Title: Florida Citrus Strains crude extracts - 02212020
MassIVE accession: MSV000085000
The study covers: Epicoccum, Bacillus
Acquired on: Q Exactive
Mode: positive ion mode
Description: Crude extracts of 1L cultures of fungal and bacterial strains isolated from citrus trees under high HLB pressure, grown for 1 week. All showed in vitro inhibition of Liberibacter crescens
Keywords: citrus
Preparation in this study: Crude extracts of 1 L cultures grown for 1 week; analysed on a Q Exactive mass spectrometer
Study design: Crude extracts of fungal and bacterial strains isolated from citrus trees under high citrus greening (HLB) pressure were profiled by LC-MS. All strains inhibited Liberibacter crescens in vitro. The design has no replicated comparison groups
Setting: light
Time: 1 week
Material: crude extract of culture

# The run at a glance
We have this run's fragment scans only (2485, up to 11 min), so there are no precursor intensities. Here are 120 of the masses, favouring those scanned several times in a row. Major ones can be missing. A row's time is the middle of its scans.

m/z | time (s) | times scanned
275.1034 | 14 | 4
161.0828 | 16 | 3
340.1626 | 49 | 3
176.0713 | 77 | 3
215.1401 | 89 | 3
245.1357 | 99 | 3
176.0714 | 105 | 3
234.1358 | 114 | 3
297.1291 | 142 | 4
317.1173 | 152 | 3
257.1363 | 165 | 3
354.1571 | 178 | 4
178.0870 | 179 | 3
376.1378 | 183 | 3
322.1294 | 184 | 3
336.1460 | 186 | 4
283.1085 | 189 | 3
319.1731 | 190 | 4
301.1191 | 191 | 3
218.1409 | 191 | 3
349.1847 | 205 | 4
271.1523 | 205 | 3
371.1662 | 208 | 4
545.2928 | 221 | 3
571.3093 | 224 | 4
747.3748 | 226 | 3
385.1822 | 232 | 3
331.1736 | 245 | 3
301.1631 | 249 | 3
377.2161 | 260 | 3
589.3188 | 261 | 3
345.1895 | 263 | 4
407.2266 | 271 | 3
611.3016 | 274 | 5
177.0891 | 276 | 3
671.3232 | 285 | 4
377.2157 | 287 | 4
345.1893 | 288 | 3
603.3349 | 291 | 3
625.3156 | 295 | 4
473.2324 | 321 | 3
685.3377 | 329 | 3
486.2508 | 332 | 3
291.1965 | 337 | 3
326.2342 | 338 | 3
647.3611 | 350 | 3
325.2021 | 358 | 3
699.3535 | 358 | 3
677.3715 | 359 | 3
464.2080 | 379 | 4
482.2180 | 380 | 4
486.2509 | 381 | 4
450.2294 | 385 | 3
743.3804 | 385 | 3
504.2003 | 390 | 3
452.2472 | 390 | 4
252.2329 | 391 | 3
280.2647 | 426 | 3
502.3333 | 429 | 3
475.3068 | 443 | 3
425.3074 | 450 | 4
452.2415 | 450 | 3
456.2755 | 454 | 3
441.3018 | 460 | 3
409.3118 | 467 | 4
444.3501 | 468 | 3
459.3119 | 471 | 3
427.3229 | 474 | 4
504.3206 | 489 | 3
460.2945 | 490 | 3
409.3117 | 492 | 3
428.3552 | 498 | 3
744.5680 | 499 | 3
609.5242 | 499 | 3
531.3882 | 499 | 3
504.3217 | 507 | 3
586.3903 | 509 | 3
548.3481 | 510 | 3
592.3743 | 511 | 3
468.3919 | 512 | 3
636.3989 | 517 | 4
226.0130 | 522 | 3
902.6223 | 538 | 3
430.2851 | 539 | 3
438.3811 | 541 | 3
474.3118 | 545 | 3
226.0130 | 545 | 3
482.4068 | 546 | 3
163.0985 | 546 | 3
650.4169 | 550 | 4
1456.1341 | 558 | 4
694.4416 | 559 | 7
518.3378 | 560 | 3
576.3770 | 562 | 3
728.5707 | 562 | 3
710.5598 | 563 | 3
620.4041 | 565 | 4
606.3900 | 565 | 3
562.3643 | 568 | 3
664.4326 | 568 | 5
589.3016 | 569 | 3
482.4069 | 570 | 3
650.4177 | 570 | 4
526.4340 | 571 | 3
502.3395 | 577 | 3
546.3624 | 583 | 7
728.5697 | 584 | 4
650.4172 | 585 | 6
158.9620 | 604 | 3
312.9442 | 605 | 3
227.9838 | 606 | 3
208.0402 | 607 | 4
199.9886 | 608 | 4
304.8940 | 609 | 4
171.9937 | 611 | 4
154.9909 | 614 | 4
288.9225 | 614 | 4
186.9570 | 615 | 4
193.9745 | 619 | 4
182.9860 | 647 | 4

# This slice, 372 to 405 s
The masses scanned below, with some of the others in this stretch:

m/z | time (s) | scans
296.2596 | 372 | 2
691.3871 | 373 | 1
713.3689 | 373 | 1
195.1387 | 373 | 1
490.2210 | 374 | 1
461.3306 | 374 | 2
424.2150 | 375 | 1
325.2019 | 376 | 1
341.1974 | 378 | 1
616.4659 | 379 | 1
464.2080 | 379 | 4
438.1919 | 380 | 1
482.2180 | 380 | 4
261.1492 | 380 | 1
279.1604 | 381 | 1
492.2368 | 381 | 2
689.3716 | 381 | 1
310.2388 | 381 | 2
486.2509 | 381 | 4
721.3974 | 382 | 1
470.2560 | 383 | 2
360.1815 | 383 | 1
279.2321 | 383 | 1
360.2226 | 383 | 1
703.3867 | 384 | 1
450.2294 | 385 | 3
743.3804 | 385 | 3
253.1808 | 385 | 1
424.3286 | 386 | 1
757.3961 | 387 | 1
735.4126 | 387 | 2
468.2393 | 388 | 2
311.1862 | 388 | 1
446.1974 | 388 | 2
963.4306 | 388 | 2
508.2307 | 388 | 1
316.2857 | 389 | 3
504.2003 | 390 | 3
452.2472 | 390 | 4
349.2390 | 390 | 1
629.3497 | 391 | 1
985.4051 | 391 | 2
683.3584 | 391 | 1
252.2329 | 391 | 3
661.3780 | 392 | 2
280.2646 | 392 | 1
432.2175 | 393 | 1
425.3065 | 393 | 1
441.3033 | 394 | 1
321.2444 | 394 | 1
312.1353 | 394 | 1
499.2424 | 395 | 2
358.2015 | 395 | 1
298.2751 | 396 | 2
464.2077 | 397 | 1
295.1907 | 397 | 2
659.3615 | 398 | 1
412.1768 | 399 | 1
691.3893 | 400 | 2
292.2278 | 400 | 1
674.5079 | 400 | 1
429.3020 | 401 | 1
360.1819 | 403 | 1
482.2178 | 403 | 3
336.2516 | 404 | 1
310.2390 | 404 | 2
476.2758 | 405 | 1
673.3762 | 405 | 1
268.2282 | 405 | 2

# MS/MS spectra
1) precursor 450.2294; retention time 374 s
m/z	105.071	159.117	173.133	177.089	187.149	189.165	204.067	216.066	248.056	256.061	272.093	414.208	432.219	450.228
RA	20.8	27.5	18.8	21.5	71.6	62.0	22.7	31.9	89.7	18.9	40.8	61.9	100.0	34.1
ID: Ion formula C27H32NO5+; adduct and structure open.
Assigned peaks: m/z 105.071 C8H9+; m/z 159.117 C12H15+; m/z 173.133 C13H17+; m/z 187.149 C14H19+; m/z 189.165 C14H21+; m/z 204.067 C11H10NO3+; m/z 216.066 C12H10NO3+; m/z 248.056 C12H10NO5+; m/z 256.061 C14H10NO4+ (loss of C13H22O); m/z 272.093 C15H14NO4+ (loss of C12H18O); m/z 414.208 C27H28NO3+ (loss of 2 H2O); m/z 432.219 C27H30NO4+ (loss of H2O); m/z 450.228 precursor

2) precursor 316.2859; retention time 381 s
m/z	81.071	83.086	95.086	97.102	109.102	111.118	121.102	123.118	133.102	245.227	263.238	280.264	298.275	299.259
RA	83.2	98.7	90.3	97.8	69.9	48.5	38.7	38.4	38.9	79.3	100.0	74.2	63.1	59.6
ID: Ion formula C18H38NO3+; adduct and structure open.
Assigned peaks: m/z 81.071 C6H9+; m/z 83.086 C6H11+; m/z 95.086 C7H11+; m/z 97.102 C7H13+; m/z 109.102 C8H13+; m/z 111.118 C8H15+; m/z 121.102 C9H13+; m/z 123.118 C9H15+; m/z 133.102 C10H13+; m/z 245.227 C18H29+; m/z 263.238 C18H31O+ (loss of 2 H2O + NH3); m/z 280.264 C18H34NO+ (loss of 2 H2O); m/z 298.275 C18H36NO2+ (loss of H2O); m/z 299.259 C18H35O3+ (loss of NH3)

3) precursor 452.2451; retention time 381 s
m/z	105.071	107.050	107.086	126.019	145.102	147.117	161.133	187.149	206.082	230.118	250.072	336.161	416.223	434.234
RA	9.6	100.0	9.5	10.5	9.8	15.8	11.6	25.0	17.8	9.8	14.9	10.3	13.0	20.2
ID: Ion formula C27H34NO5+; adduct and structure open.
Assigned peaks: m/z 105.071 C8H9+; m/z 107.050 C7H7O+; m/z 107.086 C8H11+; m/z 126.019 C5H4NO3+; m/z 145.102 C11H13+; m/z 147.117 C11H15+; m/z 161.133 C12H17+; m/z 187.149 C14H19+; m/z 206.082 C11H12NO3+; m/z 230.118 C14H16NO2+; m/z 250.072 C12H12NO5+; m/z 336.161 C21H22NO3+ (loss of C6H12O2); m/z 416.223 C27H30NO3+ (loss of 2 H2O); m/z 434.234 C27H32NO4+ (loss of H2O)

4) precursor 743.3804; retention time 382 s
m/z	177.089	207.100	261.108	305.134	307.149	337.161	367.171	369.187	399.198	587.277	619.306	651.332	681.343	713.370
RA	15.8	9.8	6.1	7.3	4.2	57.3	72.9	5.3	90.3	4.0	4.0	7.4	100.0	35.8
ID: Precursor loses CH2O to 713.370.

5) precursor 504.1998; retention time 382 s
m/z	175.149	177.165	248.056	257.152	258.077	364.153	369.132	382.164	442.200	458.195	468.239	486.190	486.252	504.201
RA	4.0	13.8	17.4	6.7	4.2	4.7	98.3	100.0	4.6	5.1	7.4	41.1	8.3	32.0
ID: Ion C27H31NNaO7+, likely [M+Na]+ of C27H31NO7; structure open.
Assigned peaks: m/z 175.149 C13H19+; m/z 177.165 C13H21+; m/z 248.056 C12H10NO5+; m/z 257.152 C15H22NaO2+; m/z 258.077 C14H12NO4+; m/z 364.153 C20H23NNaO4+ (loss of C7H8O3); m/z 369.132 C19H22NaO6+ (loss of C8H9NO); m/z 382.164 C20H25NNaO5+ (loss of C7H6O2); m/z 442.200 C26H29NNaO4+ (loss of CH2O3); m/z 458.195 C26H29NNaO5+ (loss of CH2O2); m/z 486.190 C27H29NNaO6+ (loss of H2O); m/z 504.201 precursor

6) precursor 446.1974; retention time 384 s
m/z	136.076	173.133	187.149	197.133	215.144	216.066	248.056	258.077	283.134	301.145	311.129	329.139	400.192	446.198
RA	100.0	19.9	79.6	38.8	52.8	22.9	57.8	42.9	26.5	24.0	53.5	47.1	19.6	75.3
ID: Ion formula C27H28NO5+; adduct and structure open.
Assigned peaks: m/z 136.076 C8H10NO+; m/z 173.133 C13H17+; m/z 187.149 C14H19+; m/z 197.133 C15H17+; m/z 215.144 C15H19O+; m/z 216.066 C12H10NO3+; m/z 248.056 C12H10NO5+ (loss of C15H18); m/z 258.077 C14H12NO4+ (loss of C13H16O); m/z 283.134 C18H19O3+ (loss of C9H9NO2); m/z 301.145 C18H21O4+ (loss of C9H7NO); m/z 311.129 C19H19O4+ (loss of C8H9NO); m/z 329.139 C19H21O5+ (loss of C8H7N); m/z 400.192 C26H26NO3+ (loss of CH2O2); m/z 446.198 precursor

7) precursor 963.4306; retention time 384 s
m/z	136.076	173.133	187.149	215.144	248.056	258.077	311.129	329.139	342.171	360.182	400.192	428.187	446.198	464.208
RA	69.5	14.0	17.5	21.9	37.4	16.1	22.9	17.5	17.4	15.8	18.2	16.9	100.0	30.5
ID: Fragments with one fitting formula: 173.133 C13H17+, 136.076 C8H10NO+.

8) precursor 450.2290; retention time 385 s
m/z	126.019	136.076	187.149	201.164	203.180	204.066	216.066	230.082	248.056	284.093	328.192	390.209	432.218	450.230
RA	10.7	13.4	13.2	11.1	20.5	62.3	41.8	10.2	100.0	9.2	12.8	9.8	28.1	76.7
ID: Ion formula C27H32NO5+; adduct and structure open.
Assigned peaks: m/z 126.019 C5H4NO3+; m/z 136.076 C8H10NO+; m/z 187.149 C14H19+; m/z 201.164 C15H21+; m/z 203.180 C15H23+; m/z 204.066 C11H10NO3+; m/z 216.066 C12H10NO3+; m/z 230.082 C13H12NO3+; m/z 248.056 C12H10NO5+; m/z 284.093 C16H14NO4+ (loss of C11H18O); m/z 328.192 C20H26NO3+ (loss of C7H6O2); m/z 390.209 C25H28NO3+ (loss of C2H4O2); m/z 432.218 C27H30NO4+ (loss of H2O); m/z 450.230 precursor

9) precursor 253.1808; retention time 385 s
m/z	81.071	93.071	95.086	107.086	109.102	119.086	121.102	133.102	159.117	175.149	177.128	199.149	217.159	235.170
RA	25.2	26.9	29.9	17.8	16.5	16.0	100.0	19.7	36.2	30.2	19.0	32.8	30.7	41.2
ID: Ion C15H25O3+, likely [M+H]+ of C15H24O3; structure open.
Chance of each structure for C15H24O3 [M+H]+: tricinonoic acid, C=C(C=CC(CCC(C)=O)C(C)C)CCC(=O)O (0.15); 7-methylidene-10-oxo-4-propan-2-ylundec-5-enoic acid, C=C(C=CC(CCC(=O)O)C(C)C)CCC(C)=O (0.08); none of these (0.77)
Assigned peaks: m/z 81.071 C6H9+ (loss of C9H16O3); m/z 93.071 C7H9+ (loss of C8H16O3); m/z 95.086 C7H11+ (loss of C8H14O3); m/z 107.086 C8H11+ (loss of C7H14O3); m/z 109.102 C8H13+ (loss of C7H12O3); m/z 119.086 C9H11+ (loss of C6H14O3); m/z 121.102 C9H13+ (loss of C6H12O3); m/z 133.102 C10H13+ (loss of C5H12O3); m/z 159.117 C12H15+; m/z 175.149 C13H19+ (loss of C2H6O3); m/z 177.128 C12H17O+ (loss of C3H8O2); m/z 199.149 C15H19+ (loss of 3 H2O); m/z 217.159 C15H21O+ (loss of 2 H2O); m/z 235.170 C15H23O2+ (loss of H2O)

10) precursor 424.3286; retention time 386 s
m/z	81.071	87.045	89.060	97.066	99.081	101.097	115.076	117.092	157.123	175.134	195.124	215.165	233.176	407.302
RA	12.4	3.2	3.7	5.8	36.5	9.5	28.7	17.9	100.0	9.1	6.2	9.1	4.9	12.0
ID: Tentatively C=CCOCC(C)OCC(C)OCC(C)OCC(C)OCC(C)OCC(C)O (C21H42O7, [M+NH4]+).
Chance of each structure for C21H42O7 [M+NH4]+: C=CCOCC(C)OCC(C)OCC(C)OCC(C)OCC(C)OCC(C)O (0.63); none of these (0.37)
Assigned peaks: m/z 81.071 C6H9+; m/z 97.066 C6H9O+; m/z 99.081 C6H11O+; m/z 101.097 C6H13O+; m/z 115.076 C6H11O2+; m/z 117.092 C6H13O2+; m/z 157.123 C9H17O2+; m/z 175.134 C9H19O3+; m/z 195.124 C8H19O5+; m/z 215.165 C12H23O3+; m/z 233.176 C12H25O4+ (loss of C9H21NO3); m/z 407.302 C21H43O7+ (loss of NH3)

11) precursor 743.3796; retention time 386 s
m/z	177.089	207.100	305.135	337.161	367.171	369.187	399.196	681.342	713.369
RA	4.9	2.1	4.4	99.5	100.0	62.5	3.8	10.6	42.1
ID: Tentative formulas, best first: C42H56NaO10+ 0.40. Precursor loses CH2O to 713.369.

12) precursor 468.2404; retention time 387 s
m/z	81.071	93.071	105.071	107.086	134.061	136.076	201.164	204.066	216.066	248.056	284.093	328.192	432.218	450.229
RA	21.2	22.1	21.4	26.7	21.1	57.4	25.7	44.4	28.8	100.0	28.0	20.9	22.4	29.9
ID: Ion formula C27H34NO6+; adduct and structure open.
Assigned peaks: m/z 81.071 C6H9+; m/z 93.071 C7H9+; m/z 105.071 C8H9+; m/z 107.086 C8H11+; m/z 134.061 C8H8NO+; m/z 136.076 C8H10NO+; m/z 201.164 C15H21+; m/z 204.066 C11H10NO3+; m/z 216.066 C12H10NO3+; m/z 248.056 C12H10NO5+; m/z 284.093 C16H14NO4+ (loss of C11H20O2); m/z 328.192 C20H26NO3+ (loss of C7H8O3); m/z 432.218 C27H30NO4+ (loss of 2 H2O); m/z 450.229 C27H32NO5+ (loss of H2O)

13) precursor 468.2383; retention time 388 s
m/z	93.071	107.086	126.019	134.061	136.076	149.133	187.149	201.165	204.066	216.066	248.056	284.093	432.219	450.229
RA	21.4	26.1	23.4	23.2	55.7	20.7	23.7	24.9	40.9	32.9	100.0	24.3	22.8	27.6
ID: Ion C27H34NO6+, likely [M+H]+ of C27H33NO6; structure open.
Assigned peaks: m/z 93.071 C7H9+; m/z 107.086 C8H11+; m/z 126.019 C5H4NO3+; m/z 134.061 C8H8NO+; m/z 136.076 C8H10NO+; m/z 149.133 C11H17+; m/z 187.149 C14H19+; m/z 201.165 C15H21+; m/z 204.066 C11H10NO3+; m/z 216.066 C12H10NO3+; m/z 248.056 C12H10NO5+; m/z 284.093 C16H14NO4+ (loss of C11H20O2); m/z 432.219 C27H30NO4+ (loss of 2 H2O); m/z 450.229 C27H32NO5+ (loss of H2O)

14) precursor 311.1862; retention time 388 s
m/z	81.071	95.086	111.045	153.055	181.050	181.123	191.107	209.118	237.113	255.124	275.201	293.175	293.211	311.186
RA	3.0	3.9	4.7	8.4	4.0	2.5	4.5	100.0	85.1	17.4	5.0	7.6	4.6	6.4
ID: Ion formula probably C17H27O5+.
Assigned peaks: m/z 111.045 C6H7O2+; m/z 153.055 C8H9O3+ (loss of C9H18O2); m/z 181.050 C9H9O4+ (loss of C8H18O); m/z 191.107 C12H15O2+ (loss of C5H12O3); m/z 209.118 C12H17O3+ (loss of C5H10O2); m/z 237.113 C13H17O4+ (loss of C4H10O); m/z 255.124 C13H19O5+ (loss of C4H8); m/z 293.175 C17H25O4+ (loss of H2O); m/z 311.186 precursor

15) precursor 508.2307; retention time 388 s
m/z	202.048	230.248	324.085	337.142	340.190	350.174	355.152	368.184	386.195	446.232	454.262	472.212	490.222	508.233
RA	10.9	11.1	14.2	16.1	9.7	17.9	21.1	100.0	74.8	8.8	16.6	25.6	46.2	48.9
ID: Tentative formulas, best first: C24H34N3O9+ 0.77; C27H35NNaO7+ 0.22. The first would be C24H33N3O9 as [M+H]+. Assuming C24H34N3O9+: assigned ions: 490.222 C24H32N3O8+, 472.212 C24H30N3O7+, 446.232 C23H32N3O6+, 386.195 C17H28N3O7+, 368.184 C17H26N3O6+, 355.152 C16H23N2O7+, 350.174 C17H24N3O5+, 337.142 C16H21N2O6+, 324.085 C13H14N3O7+. Precursor loses H2O to 490.222.

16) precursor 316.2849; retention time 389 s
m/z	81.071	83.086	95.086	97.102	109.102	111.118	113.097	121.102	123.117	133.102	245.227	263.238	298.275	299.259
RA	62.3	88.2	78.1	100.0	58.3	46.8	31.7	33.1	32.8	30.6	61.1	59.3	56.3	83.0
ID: Ion formula C18H38NO3+; adduct and structure open. Likely class: Fatty Acyls.
Assigned peaks: m/z 81.071 C6H9+; m/z 83.086 C6H11+; m/z 95.086 C7H11+; m/z 97.102 C7H13+; m/z 109.102 C8H13+; m/z 111.118 C8H15+; m/z 113.097 C7H13O+; m/z 121.102 C9H13+; m/z 123.117 C9H15+; m/z 133.102 C10H13+; m/z 245.227 C18H29+; m/z 263.238 C18H31O+ (loss of 2 H2O + NH3); m/z 298.275 C18H36NO2+ (loss of H2O); m/z 299.259 C18H35O3+ (loss of NH3)

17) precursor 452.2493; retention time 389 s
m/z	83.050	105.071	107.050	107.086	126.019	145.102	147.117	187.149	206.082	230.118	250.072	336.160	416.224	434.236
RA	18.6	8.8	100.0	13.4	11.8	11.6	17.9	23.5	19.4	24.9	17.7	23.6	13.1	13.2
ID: Tentative formulas, best first: C20H38NO10+ 0.68; C24H38NO5S+ 0.24. Assuming C20H38NO10+: fragment formulas: 230.118 C14H16NO2+, 206.082 C11H12NO3+, 187.149 C14H19+, 147.117 C11H15+, 145.102 C11H13+, 126.019 C5H4NO3+, 107.086 C8H11+, 107.050 C7H7O+, 105.071 C8H9+, 83.050 C5H7O+.

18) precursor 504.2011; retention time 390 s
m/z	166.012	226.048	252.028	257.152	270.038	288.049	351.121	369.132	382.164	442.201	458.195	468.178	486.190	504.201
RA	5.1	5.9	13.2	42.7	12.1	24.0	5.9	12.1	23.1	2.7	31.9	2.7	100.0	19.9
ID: Ion C27H31NNaO7+, likely [M+Na]+ of C27H31NO7; structure open.
Assigned peaks: m/z 166.012 C5H5NNaO4+; m/z 226.048 C11H9NNaO3+; m/z 252.028 C12H7NNaO4+; m/z 257.152 C15H22NaO2+; m/z 270.038 C12H9NNaO5+; m/z 288.049 C12H11NNaO6+; m/z 351.121 C19H20NaO5+ (loss of C8H11NO2); m/z 369.132 C19H22NaO6+ (loss of C8H9NO); m/z 382.164 C20H25NNaO5+ (loss of C7H6O2); m/z 458.195 C26H29NNaO5+ (loss of CH2O2); m/z 486.190 C27H29NNaO6+ (loss of H2O); m/z 504.201 precursor

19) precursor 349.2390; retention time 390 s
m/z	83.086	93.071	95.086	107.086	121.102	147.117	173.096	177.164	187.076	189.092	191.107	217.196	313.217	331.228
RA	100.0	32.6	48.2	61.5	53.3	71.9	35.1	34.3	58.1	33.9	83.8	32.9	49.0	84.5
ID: Ion formula C21H33O4+; adduct and structure open.
Assigned peaks: m/z 83.086 C6H11+; m/z 93.071 C7H9+; m/z 95.086 C7H11+; m/z 107.086 C8H11+; m/z 121.102 C9H13+; m/z 147.117 C11H15+; m/z 173.096 C12H13O+ (loss of C9H20O3); m/z 177.164 C13H21+ (loss of C8H12O4); m/z 187.076 C12H11O2+; m/z 189.092 C12H13O2+ (loss of C9H20O2); m/z 191.107 C12H15O2+ (loss of C9H18O2); m/z 217.196 C16H25+ (loss of C5H8O4); m/z 313.217 C21H29O2+ (loss of 2 H2O); m/z 331.228 C21H31O3+ (loss of H2O)

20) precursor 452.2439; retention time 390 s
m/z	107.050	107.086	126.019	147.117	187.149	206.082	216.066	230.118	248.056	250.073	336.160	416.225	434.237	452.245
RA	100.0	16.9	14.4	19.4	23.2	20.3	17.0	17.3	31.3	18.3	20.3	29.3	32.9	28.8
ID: Ion formula C27H34NO5+; adduct and structure open.
Assigned peaks: m/z 107.050 C7H7O+; m/z 107.086 C8H11+; m/z 126.019 C5H4NO3+; m/z 147.117 C11H15+; m/z 187.149 C14H19+; m/z 206.082 C11H12NO3+; m/z 216.066 C12H10NO3+; m/z 230.118 C14H16NO2+; m/z 248.056 C12H10NO5+; m/z 250.073 C12H12NO5+; m/z 336.160 C21H22NO3+ (loss of C6H12O2); m/z 416.225 C27H30NO3+ (loss of 2 H2O); m/z 452.245 precursor

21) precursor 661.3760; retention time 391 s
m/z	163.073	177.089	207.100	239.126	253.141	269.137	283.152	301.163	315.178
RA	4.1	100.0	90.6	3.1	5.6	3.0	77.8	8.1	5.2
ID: Tentative formulas, best first: C38H54NaO8+ 0.08.

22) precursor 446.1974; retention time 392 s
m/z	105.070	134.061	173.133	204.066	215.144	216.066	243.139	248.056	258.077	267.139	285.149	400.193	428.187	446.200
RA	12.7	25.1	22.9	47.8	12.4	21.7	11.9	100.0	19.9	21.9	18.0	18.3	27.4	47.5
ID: Ion formula probably C27H28NO5+.
Assigned peaks: m/z 105.070 C8H9+; m/z 134.061 C8H8NO+; m/z 173.133 C13H17+; m/z 204.066 C11H10NO3+; m/z 215.144 C15H19O+; m/z 216.066 C12H10NO3+; m/z 243.139 C16H19O2+; m/z 248.056 C12H10NO5+ (loss of C15H18); m/z 258.077 C14H12NO4+ (loss of C13H16O); m/z 267.139 C18H19O2+ (loss of C9H9NO3); m/z 285.149 C18H21O3+ (loss of C9H7NO2); m/z 400.193 C26H26NO3+ (loss of CH2O2); m/z 428.187 C27H26NO4+ (loss of H2O); m/z 446.200 precursor

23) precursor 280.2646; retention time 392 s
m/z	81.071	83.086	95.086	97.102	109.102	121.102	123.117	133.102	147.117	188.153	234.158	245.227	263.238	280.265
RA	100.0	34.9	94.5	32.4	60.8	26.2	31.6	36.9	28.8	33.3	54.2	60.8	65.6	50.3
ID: Ion formula C18H34NO+; adduct and structure open.
Assigned peaks: m/z 81.071 C6H9+ (loss of C12H25NO); m/z 83.086 C6H11+ (loss of C12H23NO); m/z 95.086 C7H11+ (loss of C11H23NO); m/z 97.102 C7H13+ (loss of C11H21NO); m/z 109.102 C8H13+ (loss of C10H21NO); m/z 121.102 C9H13+ (loss of C9H21NO); m/z 123.117 C9H15+ (loss of C9H19NO); m/z 133.102 C10H13+; m/z 147.117 C11H15+; m/z 245.227 C18H29+ (loss of H2O + NH3); m/z 263.238 C18H31O+ (loss of NH3); m/z 280.265 precursor

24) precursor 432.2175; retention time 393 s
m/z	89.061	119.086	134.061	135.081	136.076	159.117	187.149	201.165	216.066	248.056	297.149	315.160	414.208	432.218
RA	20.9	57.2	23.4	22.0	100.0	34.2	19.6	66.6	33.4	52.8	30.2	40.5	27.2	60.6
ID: Ion formula probably C27H30NO4+. This ion alone may not settle the call.
Assigned peaks: m/z 119.086 C9H11+; m/z 134.061 C8H8NO+; m/z 135.081 C9H11O+; m/z 136.076 C8H10NO+; m/z 159.117 C12H15+; m/z 187.149 C14H19+; m/z 201.165 C15H21+; m/z 216.066 C12H10NO3+; m/z 297.149 C19H21O3+ (loss of C8H9NO); m/z 315.160 C19H23O4+ (loss of C8H7N); m/z 414.208 C27H28NO3+ (loss of H2O); m/z 432.218 precursor

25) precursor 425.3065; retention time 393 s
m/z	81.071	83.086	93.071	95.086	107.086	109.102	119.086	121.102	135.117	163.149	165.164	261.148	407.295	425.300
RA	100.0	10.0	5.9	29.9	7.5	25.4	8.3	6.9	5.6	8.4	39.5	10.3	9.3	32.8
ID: Ion formula C28H41O3+; adduct and structure open.
Assigned peaks: m/z 81.071 C6H9+; m/z 83.086 C6H11+; m/z 93.071 C7H9+; m/z 95.086 C7H11+; m/z 107.086 C8H11+; m/z 109.102 C8H13+; m/z 119.086 C9H11+; m/z 121.102 C9H13+; m/z 135.117 C10H15+; m/z 163.149 C12H19+; m/z 165.164 C12H21+

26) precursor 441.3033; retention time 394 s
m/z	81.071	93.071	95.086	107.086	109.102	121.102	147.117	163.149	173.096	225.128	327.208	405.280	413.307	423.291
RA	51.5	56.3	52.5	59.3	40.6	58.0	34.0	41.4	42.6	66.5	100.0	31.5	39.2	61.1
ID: Fragments with one fitting formula: 163.149 C12H19+, 147.117 C11H15+, 121.102 C9H13+, 109.102 C8H13+, 107.086 C8H11+, 95.086 C7H11+, 93.071 C7H9+, 81.071 C6H9+.

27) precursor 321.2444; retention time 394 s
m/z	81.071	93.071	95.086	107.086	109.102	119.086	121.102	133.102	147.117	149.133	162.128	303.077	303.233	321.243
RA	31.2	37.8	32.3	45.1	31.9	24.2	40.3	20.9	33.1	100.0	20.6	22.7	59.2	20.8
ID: Ion C20H33O3+, likely [M+H]+ of C20H32O3; structure open. Likely class: Prenol lipids.
Assigned peaks: m/z 81.071 C6H9+; m/z 93.071 C7H9+; m/z 95.086 C7H11+; m/z 107.086 C8H11+; m/z 109.102 C8H13+; m/z 119.086 C9H11+; m/z 121.102 C9H13+; m/z 133.102 C10H13+ (loss of C10H20O3); m/z 147.117 C11H15+ (loss of C9H18O3); m/z 149.133 C11H17+ (loss of C9H16O3); m/z 303.233 C20H31O2+ (loss of H2O); m/z 321.243 precursor

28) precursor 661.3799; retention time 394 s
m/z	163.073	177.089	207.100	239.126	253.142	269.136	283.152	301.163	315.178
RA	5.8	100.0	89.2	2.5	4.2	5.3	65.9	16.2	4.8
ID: No confident match or formula.

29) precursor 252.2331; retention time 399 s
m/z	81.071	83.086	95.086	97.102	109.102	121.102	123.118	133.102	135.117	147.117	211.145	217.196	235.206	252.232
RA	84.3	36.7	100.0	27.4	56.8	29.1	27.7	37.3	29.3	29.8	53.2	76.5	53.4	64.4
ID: Tentatively the lipid FA 16:2 amide (C16H29NO, [M+H]+).
Assigned peaks: m/z 81.071 C6H9+ (loss of C10H21NO); m/z 83.086 C6H11+ (loss of C10H19NO); m/z 95.086 C7H11+ (loss of C9H19NO); m/z 97.102 C7H13+ (loss of C9H17NO); m/z 109.102 C8H13+ (loss of C8H17NO); m/z 121.102 C9H13+ (loss of C7H17NO); m/z 123.118 C9H15+ (loss of C7H15NO); m/z 133.102 C10H13+; m/z 135.117 C10H15+ (loss of C6H15NO); m/z 217.196 C16H25+ (loss of H2O + NH3); m/z 235.206 C16H27O+ (loss of NH3); m/z 252.232 precursor

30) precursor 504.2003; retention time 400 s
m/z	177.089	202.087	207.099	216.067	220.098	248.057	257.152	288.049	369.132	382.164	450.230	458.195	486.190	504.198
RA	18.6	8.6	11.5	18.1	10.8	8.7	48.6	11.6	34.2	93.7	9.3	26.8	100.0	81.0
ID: Tentative formulas, best first: C27H31NNaO7+ 0.65; C24H30N3O9+ 0.34. The first would be C27H31NO7 as [M+Na]+. Assuming C27H31NNaO7+: assigned product ions: 486.190 C27H29NNaO6+, 458.195 C26H29NNaO5+, 382.164 C20H25NNaO5+, 369.132 C19H22NaO6+, 288.049 C12H11NNaO6+, 257.152 C15H22NaO2+, 248.057 C12H10NO5+, 220.098 C12H14NO3+, 216.067 C12H10NO3+, 202.087 C12H12NO2+, 177.089 C9H14NaO2+. Precursor loses H2O to 486.190, CH2O2 to 458.195.

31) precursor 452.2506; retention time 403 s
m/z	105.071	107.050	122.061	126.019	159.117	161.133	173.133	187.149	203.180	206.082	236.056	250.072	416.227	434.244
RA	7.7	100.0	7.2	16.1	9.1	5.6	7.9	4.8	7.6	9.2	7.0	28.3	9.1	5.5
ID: Level 4: C20H38NO10+.
Assigned peaks: m/z 105.071 C8H9+; m/z 107.050 C7H7O+; m/z 122.061 C7H8NO+; m/z 126.019 C5H4NO3+; m/z 159.117 C12H15+; m/z 161.133 C12H17+; m/z 173.133 C13H17+; m/z 187.149 C14H19+; m/z 203.180 C15H23+; m/z 206.082 C11H12NO3+; m/z 236.056 C11H10NO5+

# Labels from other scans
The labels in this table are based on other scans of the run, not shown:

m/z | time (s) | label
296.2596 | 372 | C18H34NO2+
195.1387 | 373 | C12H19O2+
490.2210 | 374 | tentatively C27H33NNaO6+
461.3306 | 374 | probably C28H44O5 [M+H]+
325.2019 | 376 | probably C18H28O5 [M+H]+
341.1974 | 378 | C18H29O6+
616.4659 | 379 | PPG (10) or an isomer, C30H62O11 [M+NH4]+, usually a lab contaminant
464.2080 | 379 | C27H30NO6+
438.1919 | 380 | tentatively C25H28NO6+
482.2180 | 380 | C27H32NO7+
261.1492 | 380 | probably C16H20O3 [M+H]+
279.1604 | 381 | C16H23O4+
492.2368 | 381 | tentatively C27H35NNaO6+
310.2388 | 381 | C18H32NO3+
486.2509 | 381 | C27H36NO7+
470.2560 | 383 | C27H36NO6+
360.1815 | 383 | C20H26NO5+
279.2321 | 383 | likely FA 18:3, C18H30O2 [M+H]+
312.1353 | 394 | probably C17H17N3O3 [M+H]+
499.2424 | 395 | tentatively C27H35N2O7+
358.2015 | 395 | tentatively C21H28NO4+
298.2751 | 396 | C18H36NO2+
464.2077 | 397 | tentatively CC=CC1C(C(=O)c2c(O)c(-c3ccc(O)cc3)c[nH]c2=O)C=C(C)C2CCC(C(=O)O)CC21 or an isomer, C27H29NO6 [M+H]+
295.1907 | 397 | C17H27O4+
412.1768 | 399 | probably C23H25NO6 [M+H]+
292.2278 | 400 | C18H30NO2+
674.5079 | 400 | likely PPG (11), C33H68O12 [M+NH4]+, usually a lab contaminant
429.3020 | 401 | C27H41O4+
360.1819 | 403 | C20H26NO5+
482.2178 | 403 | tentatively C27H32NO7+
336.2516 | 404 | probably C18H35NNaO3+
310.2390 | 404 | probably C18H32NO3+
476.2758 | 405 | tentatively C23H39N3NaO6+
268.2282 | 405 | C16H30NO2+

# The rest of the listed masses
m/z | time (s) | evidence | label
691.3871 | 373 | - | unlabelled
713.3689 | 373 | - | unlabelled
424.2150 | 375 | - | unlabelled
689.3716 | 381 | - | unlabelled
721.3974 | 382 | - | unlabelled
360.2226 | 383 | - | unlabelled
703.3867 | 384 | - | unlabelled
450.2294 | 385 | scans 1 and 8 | C27H32NO5+
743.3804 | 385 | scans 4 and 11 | unlabelled
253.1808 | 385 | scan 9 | probably C15H24O3 [M+H]+
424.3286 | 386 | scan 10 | tentatively C=CCOCC(C)OCC(C)OCC(C)OCC(C)OCC(C)OCC(C)O, C21H42O7 [M+NH4]+, usually a lab contaminant
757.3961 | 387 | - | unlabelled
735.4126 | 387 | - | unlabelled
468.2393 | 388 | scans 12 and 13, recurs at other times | probably C27H33NO6 [M+H]+ (perhaps background, or a peak's tail)
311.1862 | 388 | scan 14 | tentatively C17H27O5+
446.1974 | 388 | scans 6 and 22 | C27H28NO5+
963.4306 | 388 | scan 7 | unlabelled
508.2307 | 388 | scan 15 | unlabelled
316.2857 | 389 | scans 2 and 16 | C18H38NO3+
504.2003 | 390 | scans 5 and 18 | probably C27H31NO7 [M+Na]+
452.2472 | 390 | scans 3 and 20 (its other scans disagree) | C27H34NO5+
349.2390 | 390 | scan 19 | C21H33O4+
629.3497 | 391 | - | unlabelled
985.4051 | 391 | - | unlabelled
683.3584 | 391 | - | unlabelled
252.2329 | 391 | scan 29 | tentatively FA 16:2 amide, C16H29NO [M+H]+
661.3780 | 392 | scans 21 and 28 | unlabelled
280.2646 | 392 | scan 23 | C18H34NO+
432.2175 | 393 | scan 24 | tentatively C27H30NO4+
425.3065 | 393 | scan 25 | C28H41O3+
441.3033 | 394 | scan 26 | unlabelled
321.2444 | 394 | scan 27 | probably C20H32O3 [M+H]+
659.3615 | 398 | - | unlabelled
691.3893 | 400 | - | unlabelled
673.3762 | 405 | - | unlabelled